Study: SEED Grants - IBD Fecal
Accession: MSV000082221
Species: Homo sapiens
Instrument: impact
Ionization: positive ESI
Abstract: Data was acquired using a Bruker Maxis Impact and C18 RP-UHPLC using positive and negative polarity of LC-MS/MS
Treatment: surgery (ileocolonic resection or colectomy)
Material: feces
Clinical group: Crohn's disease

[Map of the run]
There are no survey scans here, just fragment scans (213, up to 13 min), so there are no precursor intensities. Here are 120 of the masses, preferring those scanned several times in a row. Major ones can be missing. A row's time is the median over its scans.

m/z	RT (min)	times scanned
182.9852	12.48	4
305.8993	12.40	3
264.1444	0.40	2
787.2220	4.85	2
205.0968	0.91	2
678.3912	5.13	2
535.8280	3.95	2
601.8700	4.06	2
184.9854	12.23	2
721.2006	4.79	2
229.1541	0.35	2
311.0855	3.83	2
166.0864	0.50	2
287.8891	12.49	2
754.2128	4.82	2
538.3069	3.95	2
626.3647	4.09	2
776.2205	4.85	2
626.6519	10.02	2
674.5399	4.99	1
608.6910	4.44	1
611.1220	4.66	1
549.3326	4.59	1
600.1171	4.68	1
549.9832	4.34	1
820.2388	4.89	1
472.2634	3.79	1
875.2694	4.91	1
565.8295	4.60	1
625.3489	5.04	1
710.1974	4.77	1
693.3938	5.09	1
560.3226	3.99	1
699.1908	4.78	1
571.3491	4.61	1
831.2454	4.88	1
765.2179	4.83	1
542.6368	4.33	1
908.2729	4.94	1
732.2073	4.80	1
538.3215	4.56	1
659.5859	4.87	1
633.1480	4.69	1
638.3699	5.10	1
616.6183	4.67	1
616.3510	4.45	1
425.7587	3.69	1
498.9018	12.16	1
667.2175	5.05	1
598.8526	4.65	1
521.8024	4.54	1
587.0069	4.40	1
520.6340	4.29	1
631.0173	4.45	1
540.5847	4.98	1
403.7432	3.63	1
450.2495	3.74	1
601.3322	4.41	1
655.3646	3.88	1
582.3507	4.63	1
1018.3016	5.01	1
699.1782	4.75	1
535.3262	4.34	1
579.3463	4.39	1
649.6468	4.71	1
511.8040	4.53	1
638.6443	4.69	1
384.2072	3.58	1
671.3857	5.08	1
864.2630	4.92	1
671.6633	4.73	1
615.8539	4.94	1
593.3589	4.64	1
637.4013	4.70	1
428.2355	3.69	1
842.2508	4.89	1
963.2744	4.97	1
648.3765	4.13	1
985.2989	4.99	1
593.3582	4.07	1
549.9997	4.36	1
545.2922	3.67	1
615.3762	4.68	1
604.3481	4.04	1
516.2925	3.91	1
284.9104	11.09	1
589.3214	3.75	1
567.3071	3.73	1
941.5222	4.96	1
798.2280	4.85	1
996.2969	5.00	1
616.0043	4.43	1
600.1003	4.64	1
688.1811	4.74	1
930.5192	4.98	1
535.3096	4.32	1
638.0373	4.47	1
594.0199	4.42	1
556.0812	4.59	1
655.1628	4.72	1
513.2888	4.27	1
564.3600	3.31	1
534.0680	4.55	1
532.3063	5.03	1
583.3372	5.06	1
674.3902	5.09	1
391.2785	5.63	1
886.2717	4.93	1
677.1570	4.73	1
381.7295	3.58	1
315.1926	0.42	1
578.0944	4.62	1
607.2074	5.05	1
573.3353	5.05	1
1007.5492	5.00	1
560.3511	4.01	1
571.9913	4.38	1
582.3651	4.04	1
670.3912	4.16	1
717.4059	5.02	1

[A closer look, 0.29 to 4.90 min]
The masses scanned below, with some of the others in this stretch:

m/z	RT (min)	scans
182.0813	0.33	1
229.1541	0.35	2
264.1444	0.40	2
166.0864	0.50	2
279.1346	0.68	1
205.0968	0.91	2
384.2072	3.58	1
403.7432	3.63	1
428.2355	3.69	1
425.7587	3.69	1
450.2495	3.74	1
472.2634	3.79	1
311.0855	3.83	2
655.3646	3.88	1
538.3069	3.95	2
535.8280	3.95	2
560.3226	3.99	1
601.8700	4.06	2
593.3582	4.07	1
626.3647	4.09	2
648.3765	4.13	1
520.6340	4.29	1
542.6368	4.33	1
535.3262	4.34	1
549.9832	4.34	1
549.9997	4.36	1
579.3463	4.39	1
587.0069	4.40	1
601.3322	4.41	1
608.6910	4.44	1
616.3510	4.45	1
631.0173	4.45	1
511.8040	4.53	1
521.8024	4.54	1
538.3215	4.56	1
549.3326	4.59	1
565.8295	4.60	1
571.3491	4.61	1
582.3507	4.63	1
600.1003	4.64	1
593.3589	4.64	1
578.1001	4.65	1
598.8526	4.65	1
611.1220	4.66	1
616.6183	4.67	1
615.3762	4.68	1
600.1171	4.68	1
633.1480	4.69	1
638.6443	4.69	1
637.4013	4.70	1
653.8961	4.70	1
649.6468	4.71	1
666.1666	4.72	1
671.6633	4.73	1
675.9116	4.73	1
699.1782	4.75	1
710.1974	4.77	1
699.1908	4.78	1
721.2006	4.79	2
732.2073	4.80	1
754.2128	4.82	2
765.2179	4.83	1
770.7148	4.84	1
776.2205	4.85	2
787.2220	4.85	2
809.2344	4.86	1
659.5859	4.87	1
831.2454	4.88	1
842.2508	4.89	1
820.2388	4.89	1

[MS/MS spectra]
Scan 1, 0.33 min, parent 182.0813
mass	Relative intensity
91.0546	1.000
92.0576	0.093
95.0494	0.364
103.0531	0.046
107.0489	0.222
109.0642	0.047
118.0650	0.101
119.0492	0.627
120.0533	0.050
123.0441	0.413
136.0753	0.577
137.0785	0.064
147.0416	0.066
[M+H]+ of Tyrosine (C9H11NO3); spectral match. NC(Cc1ccc(O)cc1)C(=O)O. Class: Organic acids and derivatives / Carboxylic acids and derivatives.
Peak formulas, by exact mass: 91.0546 = C7H7+ benzyl/tropylium | 95.0494 = C6H7O+ (*c1ccc(O)cc1) | 103.0531 = C8H7+ loss of CH5NO3 | 107.0489 = C7H7O+ hydroxybenzyl | 109.0642 = C7H9O+ (*Cc1ccc(O)cc1) | 118.0650 = C8H8N+ loss of CH2O2 + H2O | 119.0492 = C8H7O+ loss of CH5NO2 | 123.0441 = C7H7O2+ loss of C2H5NO | 136.0753 = C8H10NO+ tyrosine immonium

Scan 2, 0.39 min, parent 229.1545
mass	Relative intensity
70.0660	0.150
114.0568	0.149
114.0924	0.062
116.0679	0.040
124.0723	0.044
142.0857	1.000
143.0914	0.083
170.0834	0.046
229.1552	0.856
[M]+ of C11H21N2O3; best candidate, uncertain: Tmap, CC(C(=O)N1CCCC1C(=O)[O-])[N+](C)(C)C.
Peak formulas, by exact mass: 70.0660 = C4H8N+ | 114.0924 = C6H12NO+ | 142.0857 = C7H12NO2+ loss of C4H9NO | 229.1552 = precursor
Possible structures (probability): Tmap, CC(C(=O)N1CCCC1C(=O)[O-])[N+](C)(C)C as [M]+ (0.69) | C[N+](C)(C)CCC(=O)N1CCCC1C(=O)O as [M]+ (in silico) (0.03) | not listed (0.28)

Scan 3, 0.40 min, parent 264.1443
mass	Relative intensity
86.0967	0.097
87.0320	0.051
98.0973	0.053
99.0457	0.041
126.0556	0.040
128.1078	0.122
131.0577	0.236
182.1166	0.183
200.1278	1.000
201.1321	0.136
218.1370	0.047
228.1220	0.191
C11H22NO6+; most likely C11H21NO6 as [M+H]+. No structure assigned. Class: Carboxylic acids and derivatives.
Peak formulas, by exact mass: 86.0967 = C5H12N+ | 98.0973 = C6H12N+ | 126.0556 = C6H8NO2+ | 128.1078 = C7H14NO+ | 182.1166 = C10H16NO2+ | 200.1278 = C10H18NO3+ loss of CH2O2 + H2O | 218.1370 = C10H20NO4+ loss of CH2O2 | 228.1220 = C11H18NO4+ loss of 2 H2O
Possible structures for C11H21NO6 [M+H]+ (probability): CC(C)CC(NCC(=O)C(O)C(O)CO)C(=O)O (0.19) | CC(C)CC(NCC1(O)OCC(O)C1O)C(=O)O (in silico) (0.16) | not listed (0.65)

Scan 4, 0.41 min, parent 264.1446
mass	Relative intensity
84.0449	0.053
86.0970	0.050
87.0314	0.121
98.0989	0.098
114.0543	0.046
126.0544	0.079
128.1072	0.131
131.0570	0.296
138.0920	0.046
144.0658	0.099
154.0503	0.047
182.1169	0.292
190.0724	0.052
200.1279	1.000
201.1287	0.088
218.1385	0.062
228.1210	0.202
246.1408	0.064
C11H22NO6+; most likely C11H21NO6 as [M+H]+. No structure assigned. Class: Carboxylic acids and derivatives.
Peak formulas, by exact mass: 84.0449 = C4H6NO+ | 86.0970 = C5H12N+ | 114.0543 = C5H8NO2+ | 126.0544 = C6H8NO2+ | 128.1072 = C7H14NO+ | 138.0920 = C8H12NO+ | 182.1169 = C10H16NO2+ | 200.1279 = C10H18NO3+ loss of CH2O2 + H2O | 218.1385 = C10H20NO4+ loss of CH2O2 | 228.1210 = C11H18NO4+ loss of 2 H2O
Possible structures for C11H21NO6 [M+H]+ (probability): CC(C)CC(NCC(=O)C(O)C(O)CO)C(=O)O (0.19) | CC(C)CC(NCC1(O)OCC(O)C1O)C(=O)O (in silico) (0.16) | not listed (0.65)

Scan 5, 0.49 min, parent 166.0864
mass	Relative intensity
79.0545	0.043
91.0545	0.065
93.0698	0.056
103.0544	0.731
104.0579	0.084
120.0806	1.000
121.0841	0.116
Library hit: Phenylalanine; C9H11NO2; [M+H]+; NC(Cc1ccccc1)C(=O)O. Compound class: Carboxylic acids and derivatives.
Peak formulas, by exact mass: 79.0545 = C6H7+ (*c1ccccc1) | 91.0545 = C7H7+ benzyl/tropylium | 93.0698 = C7H9+ (*Cc1ccccc1) | 103.0544 = C8H7+ loss of CH5NO2 | 120.0806 = C8H10N+ phenylalanine immonium

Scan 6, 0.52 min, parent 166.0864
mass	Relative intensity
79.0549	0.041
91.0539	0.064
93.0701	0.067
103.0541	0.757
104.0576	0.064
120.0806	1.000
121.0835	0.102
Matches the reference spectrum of Phenylalanine. Formula C9H11NO2, ion [M+H]+, structure NC(Cc1ccccc1)C(=O)O. A positional isomer or stereoisomer could give the same spectrum. Class: Organic acids and derivatives / Carboxylic acids and derivatives.
Peak formulas, by exact mass: 79.0549 = C6H7+ (*c1ccccc1) | 91.0539 = C7H7+ benzyl/tropylium | 93.0701 = C7H9+ (*Cc1ccccc1) | 103.0541 = C8H7+ loss of CH5NO2 | 120.0806 = C8H10N+ phenylalanine immonium

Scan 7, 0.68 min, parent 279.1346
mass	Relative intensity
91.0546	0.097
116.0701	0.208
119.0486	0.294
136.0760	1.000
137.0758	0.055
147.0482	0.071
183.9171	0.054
Tentative: tyrosyl-proline (C14H18N2O4, [M+H]+), NC(Cc1ccc(O)cc1)C(=O)N1CCCC1C(=O)O, or a close isomer. Class: Organic acids and derivatives / Carboxylic acids and derivatives.
Peak formulas, by exact mass: 91.0546 = C7H7+ | 116.0701 = C5H10NO2+ | 119.0486 = C8H7O+ | 136.0760 = C8H10NO+

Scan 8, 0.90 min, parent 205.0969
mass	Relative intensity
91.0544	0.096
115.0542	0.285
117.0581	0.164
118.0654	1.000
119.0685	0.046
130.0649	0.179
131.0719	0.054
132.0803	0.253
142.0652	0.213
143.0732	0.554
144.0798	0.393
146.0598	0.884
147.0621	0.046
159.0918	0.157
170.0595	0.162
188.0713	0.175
[M+H]+ of Tryptophan (C11H12N2O2); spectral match. NC(Cc1c[nH]c2ccccc12)C(=O)O Isomers are not excluded. (Indoles and derivatives).
Peak formulas, by exact mass: 91.0544 = C7H7+ | 115.0542 = C9H7+ loss of C2H6N2O2 | 118.0654 = C8H8N+ (*c1c[nH]c2ccccc12) | 130.0649 = C9H8N+ indolylmethyl (quinolinium) | 132.0803 = C9H10N+ (*Cc1c[nH]c2ccccc12) | 142.0652 = C10H8N+ loss of CH5NO2 | 146.0598 = C9H8NO+ loss of C2H5NO | 159.0918 = C10H11N2+ tryptophan immonium | 170.0595 = C11H8NO+ loss of H2O + NH3 | 188.0713 = C11H10NO2+ loss of NH3

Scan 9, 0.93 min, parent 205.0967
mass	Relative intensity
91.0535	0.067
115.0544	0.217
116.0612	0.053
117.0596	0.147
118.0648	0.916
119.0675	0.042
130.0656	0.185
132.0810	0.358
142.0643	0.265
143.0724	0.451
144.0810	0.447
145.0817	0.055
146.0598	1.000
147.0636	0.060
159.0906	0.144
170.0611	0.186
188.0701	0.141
Neutral formula C11H12N2O2 ([M+H]+); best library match Tryptophan, SMILES NC(Cc1c[nH]c2ccccc12)C(=O)O. (Organoheterocyclic compounds / Indoles and derivatives).
Peak formulas, by exact mass: 91.0535 = C7H7+ | 115.0544 = C9H7+ loss of C2H6N2O2 | 118.0648 = C8H8N+ (*c1c[nH]c2ccccc12) | 130.0656 = C9H8N+ indolylmethyl (quinolinium) | 132.0810 = C9H10N+ (*Cc1c[nH]c2ccccc12) | 142.0643 = C10H8N+ loss of CH5NO2 | 146.0598 = C9H8NO+ loss of C2H5NO | 159.0906 = C10H11N2+ tryptophan immonium | 170.0611 = C11H8NO+ loss of H2O + NH3 | 188.0701 = C11H10NO2+ loss of NH3

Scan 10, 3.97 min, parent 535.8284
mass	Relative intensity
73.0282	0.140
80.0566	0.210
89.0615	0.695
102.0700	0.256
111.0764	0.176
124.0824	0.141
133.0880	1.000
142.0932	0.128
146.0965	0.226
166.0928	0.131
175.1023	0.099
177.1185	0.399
Small ions: 73.0282 C3H5O2+.

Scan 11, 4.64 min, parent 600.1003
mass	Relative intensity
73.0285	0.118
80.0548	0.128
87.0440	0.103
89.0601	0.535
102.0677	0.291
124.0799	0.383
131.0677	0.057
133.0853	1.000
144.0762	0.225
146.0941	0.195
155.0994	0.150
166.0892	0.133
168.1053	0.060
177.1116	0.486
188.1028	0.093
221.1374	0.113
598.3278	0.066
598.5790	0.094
Small ions: 89.0601 C4H9O2+, 87.0440 C4H7O2+, 73.0285 C3H5O2+.

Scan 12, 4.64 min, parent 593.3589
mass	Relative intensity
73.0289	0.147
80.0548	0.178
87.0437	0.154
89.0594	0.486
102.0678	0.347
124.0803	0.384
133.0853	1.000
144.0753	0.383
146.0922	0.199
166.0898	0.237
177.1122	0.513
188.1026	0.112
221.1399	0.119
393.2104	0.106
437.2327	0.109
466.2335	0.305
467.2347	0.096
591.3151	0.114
Small ions: 89.0594 C4H9O2+, 87.0437 C4H7O2+, 73.0289 C3H5O2+.

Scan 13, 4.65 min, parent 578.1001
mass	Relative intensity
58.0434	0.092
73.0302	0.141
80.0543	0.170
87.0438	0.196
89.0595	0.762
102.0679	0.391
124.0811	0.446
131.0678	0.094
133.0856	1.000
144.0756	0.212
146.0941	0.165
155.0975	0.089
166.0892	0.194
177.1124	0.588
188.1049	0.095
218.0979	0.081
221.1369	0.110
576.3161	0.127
Small ions: 89.0595 C4H9O2+, 87.0438 C4H7O2+.

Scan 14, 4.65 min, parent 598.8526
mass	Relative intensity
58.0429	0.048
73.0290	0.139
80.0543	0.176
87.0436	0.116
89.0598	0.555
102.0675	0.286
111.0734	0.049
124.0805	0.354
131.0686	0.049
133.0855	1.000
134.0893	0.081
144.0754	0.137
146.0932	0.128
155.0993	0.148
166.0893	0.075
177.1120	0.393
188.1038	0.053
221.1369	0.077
Small ions: 89.0598 C4H9O2+, 87.0436 C4H7O2+, 73.0290 C3H5O2+.

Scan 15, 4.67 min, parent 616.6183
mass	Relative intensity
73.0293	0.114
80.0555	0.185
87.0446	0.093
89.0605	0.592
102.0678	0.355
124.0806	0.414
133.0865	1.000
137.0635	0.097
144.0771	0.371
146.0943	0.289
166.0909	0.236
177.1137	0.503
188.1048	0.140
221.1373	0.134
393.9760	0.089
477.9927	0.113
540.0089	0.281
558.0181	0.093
Small ions: 89.0605 C4H9O2+, 87.0446 C4H7O2+, 73.0293 C3H5O2+.

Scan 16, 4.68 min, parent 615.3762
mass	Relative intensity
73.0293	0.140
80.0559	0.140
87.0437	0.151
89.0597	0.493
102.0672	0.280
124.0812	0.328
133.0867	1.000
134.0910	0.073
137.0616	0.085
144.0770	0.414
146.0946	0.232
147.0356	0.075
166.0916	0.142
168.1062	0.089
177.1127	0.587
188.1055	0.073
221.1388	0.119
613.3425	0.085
C32H55O11+; most likely C32H54O11 as [M+H]+. No structure assigned. Class: Steroids and steroid derivatives. This scan alone may not settle the call.
Peak formulas, by exact mass: 73.0293 = C3H5O2+ | 87.0437 = C4H7O2+ | 89.0597 = C4H9O2+

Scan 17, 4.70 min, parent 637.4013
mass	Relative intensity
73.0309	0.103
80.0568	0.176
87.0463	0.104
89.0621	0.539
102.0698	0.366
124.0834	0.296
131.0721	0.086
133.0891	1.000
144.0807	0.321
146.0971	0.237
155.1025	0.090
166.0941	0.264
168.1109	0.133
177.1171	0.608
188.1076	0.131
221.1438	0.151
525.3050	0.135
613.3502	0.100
Unknown.

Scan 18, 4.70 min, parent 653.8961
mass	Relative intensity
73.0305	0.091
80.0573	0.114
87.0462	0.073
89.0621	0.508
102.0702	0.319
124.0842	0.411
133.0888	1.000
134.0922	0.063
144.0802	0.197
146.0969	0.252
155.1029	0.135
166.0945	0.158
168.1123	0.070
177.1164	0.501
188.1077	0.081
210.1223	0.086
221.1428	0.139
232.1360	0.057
Unassigned.

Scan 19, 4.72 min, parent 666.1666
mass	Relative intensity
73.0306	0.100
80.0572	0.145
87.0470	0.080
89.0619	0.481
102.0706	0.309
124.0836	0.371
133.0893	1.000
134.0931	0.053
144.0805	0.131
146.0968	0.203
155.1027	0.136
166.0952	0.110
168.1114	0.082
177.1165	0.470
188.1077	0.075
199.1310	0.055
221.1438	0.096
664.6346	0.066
No confident match or formula.

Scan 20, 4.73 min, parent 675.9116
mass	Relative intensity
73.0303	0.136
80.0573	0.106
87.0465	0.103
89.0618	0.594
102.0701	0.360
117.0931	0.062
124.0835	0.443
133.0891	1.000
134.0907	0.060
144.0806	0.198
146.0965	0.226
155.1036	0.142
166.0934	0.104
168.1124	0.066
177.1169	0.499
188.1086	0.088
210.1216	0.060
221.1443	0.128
Unassigned.

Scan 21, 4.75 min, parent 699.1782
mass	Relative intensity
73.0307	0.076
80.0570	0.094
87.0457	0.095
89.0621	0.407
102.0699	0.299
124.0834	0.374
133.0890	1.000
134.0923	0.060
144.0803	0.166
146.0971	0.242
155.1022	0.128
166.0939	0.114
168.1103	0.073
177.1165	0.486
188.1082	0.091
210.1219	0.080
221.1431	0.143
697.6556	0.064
Best formula C30H25F3N8O9 as [M+H]+; not identified further.
Peak formulas, by exact mass: 102.0699 = C5H9FN+

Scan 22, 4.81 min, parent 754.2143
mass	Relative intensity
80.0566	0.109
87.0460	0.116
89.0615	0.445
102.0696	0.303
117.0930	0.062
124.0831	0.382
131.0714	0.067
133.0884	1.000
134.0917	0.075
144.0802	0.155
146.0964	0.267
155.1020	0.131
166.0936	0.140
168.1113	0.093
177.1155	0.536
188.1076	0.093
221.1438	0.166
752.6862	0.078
Unknown.

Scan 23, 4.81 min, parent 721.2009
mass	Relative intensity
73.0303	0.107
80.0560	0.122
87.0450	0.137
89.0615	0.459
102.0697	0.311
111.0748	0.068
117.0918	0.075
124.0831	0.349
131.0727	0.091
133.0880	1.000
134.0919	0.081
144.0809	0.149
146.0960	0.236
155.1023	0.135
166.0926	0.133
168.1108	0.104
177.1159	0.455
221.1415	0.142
Small ions: 117.0918 C6H13O2+, 87.0450 C4H7O2+.

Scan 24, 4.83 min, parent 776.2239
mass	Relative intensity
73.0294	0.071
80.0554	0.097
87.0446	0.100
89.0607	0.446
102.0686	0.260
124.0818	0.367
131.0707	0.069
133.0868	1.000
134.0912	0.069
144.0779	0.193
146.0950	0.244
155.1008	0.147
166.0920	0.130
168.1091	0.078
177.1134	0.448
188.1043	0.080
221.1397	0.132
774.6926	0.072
Small ions: 89.0607 C4H9O2+, 87.0446 C4H7O2+, 73.0294 C3H5O2+.

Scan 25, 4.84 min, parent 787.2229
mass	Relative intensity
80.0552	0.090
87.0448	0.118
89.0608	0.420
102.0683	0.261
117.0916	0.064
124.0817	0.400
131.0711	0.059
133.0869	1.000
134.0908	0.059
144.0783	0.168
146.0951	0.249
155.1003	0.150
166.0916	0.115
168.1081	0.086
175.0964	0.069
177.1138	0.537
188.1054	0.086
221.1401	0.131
Small ions: 117.0916 C6H13O2+, 89.0608 C4H9O2+, 87.0448 C4H7O2+.

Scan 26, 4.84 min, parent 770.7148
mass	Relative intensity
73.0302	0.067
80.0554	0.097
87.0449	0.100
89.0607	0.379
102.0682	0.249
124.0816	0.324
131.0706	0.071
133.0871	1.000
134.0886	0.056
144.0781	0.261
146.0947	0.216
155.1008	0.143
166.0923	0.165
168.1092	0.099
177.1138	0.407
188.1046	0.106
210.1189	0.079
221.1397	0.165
Small ions: 89.0607 C4H9O2+, 87.0449 C4H7O2+.

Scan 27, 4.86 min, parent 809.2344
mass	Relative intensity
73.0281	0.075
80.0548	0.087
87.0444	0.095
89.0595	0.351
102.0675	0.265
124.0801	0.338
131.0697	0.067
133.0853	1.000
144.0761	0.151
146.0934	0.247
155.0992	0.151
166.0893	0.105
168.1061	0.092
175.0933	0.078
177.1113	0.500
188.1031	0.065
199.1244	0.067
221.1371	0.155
Small ions: 89.0595 C4H9O2+, 87.0444 C4H7O2+, 73.0281 C3H5O2+.

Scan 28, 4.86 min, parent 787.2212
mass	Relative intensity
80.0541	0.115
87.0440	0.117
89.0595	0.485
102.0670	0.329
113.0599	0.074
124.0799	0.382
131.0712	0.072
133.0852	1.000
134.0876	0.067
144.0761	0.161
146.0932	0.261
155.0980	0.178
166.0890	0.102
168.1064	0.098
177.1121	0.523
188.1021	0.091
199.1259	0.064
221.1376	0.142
Small ions: 89.0595 C4H9O2+, 87.0440 C4H7O2+.

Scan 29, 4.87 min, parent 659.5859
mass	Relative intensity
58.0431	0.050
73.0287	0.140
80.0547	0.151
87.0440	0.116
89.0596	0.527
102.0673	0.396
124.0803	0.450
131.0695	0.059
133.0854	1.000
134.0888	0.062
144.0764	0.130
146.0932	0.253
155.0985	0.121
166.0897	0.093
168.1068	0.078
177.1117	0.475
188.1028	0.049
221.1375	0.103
Small ions: 89.0596 C4H9O2+, 87.0440 C4H7O2+, 73.0287 C3H5O2+.

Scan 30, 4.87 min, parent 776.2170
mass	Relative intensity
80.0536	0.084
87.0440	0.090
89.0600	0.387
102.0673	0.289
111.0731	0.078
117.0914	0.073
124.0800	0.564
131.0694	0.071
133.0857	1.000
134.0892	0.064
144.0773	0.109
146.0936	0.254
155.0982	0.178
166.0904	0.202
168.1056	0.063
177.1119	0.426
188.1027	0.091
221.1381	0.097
Small ions: 89.0600 C4H9O2+, 87.0440 C4H7O2+.

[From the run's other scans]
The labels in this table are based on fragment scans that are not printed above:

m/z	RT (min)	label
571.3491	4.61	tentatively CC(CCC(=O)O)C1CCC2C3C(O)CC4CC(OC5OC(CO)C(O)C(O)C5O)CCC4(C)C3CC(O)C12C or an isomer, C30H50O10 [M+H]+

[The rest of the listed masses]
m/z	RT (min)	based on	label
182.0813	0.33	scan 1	putatively Tyrosine, C9H11NO3 [M+H]+
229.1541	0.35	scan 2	tentatively Tmap, C11H21N2O3 [M]+
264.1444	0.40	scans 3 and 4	probably C11H21NO6 [M+H]+
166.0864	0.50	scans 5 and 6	putatively Phenylalanine, C9H11NO2 [M+H]+
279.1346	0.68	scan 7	tentatively tyrosyl-proline or an isomer, C14H18N2O4 [M+H]+
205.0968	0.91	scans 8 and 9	putatively Tryptophan, C11H12N2O2 [M+H]+
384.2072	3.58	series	probably a PEG-type polymer or detergent, in a series 44.026 Da apart in neutral mass
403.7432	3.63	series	probably a PEG-type polymer or detergent, in a series 44.026 Da apart in neutral mass
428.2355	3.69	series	probably a PEG-type polymer or detergent, in a series 44.026 Da apart in neutral mass
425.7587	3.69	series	probably a PEG-type polymer or detergent, in a series 44.026 Da apart in neutral mass
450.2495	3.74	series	probably a PEG-type polymer or detergent, in a series 44.026 Da apart in neutral mass
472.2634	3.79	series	probably a PEG-type polymer or detergent, in a series 44.026 Da apart in neutral mass
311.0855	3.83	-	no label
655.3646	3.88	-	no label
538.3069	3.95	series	probably a PEG-type polymer or detergent, in a series 44.026 Da apart in neutral mass
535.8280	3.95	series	probably a PEG-type polymer or detergent, in a series 44.026 Da apart in neutral mass
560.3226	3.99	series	probably a PEG-type polymer or detergent, in a series 44.026 Da apart in neutral mass
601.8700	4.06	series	probably a PEG-type polymer or detergent, in a series 44.026 Da apart in neutral mass
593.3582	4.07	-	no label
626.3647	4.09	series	probably a PEG-type polymer or detergent, in a series 44.026 Da apart in neutral mass
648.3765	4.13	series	probably a PEG-type polymer or detergent, in a series 44.026 Da apart in neutral mass
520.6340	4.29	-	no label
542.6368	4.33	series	probably a PEG-type polymer or detergent, in a series 44.026 Da apart in neutral mass
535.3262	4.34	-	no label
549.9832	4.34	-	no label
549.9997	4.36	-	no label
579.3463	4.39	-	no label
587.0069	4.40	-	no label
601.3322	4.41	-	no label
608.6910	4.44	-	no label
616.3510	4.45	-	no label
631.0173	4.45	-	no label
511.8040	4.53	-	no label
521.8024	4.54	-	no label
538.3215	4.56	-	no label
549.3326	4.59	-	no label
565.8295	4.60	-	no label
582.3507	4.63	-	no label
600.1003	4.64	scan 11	no label
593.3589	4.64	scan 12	no label
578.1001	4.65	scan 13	no label
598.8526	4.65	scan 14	no label
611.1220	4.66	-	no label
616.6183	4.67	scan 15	no label
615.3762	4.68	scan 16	probably C32H54O11 [M+H]+
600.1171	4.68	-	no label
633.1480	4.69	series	probably a PEG-type polymer or detergent, in a series 44.026 Da apart in neutral mass
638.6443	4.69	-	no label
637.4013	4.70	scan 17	no label
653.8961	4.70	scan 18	no label
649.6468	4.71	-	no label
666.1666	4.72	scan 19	no label
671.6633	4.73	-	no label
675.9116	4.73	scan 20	no label
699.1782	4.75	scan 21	probably C30H25F3N8O9 [M+H]+
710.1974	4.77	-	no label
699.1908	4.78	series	probably a PEG-type polymer or detergent, in a series 44.026 Da apart in neutral mass
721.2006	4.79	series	probably a PEG-type polymer or detergent, in a series 44.026 Da apart in neutral mass
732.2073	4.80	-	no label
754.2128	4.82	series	probably a PEG-type polymer or detergent, in a series 44.026 Da apart in neutral mass
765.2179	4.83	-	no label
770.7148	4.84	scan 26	no label
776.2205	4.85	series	probably a PEG-type polymer or detergent, in a series 44.026 Da apart in neutral mass
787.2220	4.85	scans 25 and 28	no label
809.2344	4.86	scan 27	no label
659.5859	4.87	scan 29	no label
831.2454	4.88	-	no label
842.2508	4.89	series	probably a PEG-type polymer or detergent, in a series 44.026 Da apart in neutral mass
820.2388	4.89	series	probably a PEG-type polymer or detergent, in a series 44.026 Da apart in neutral mass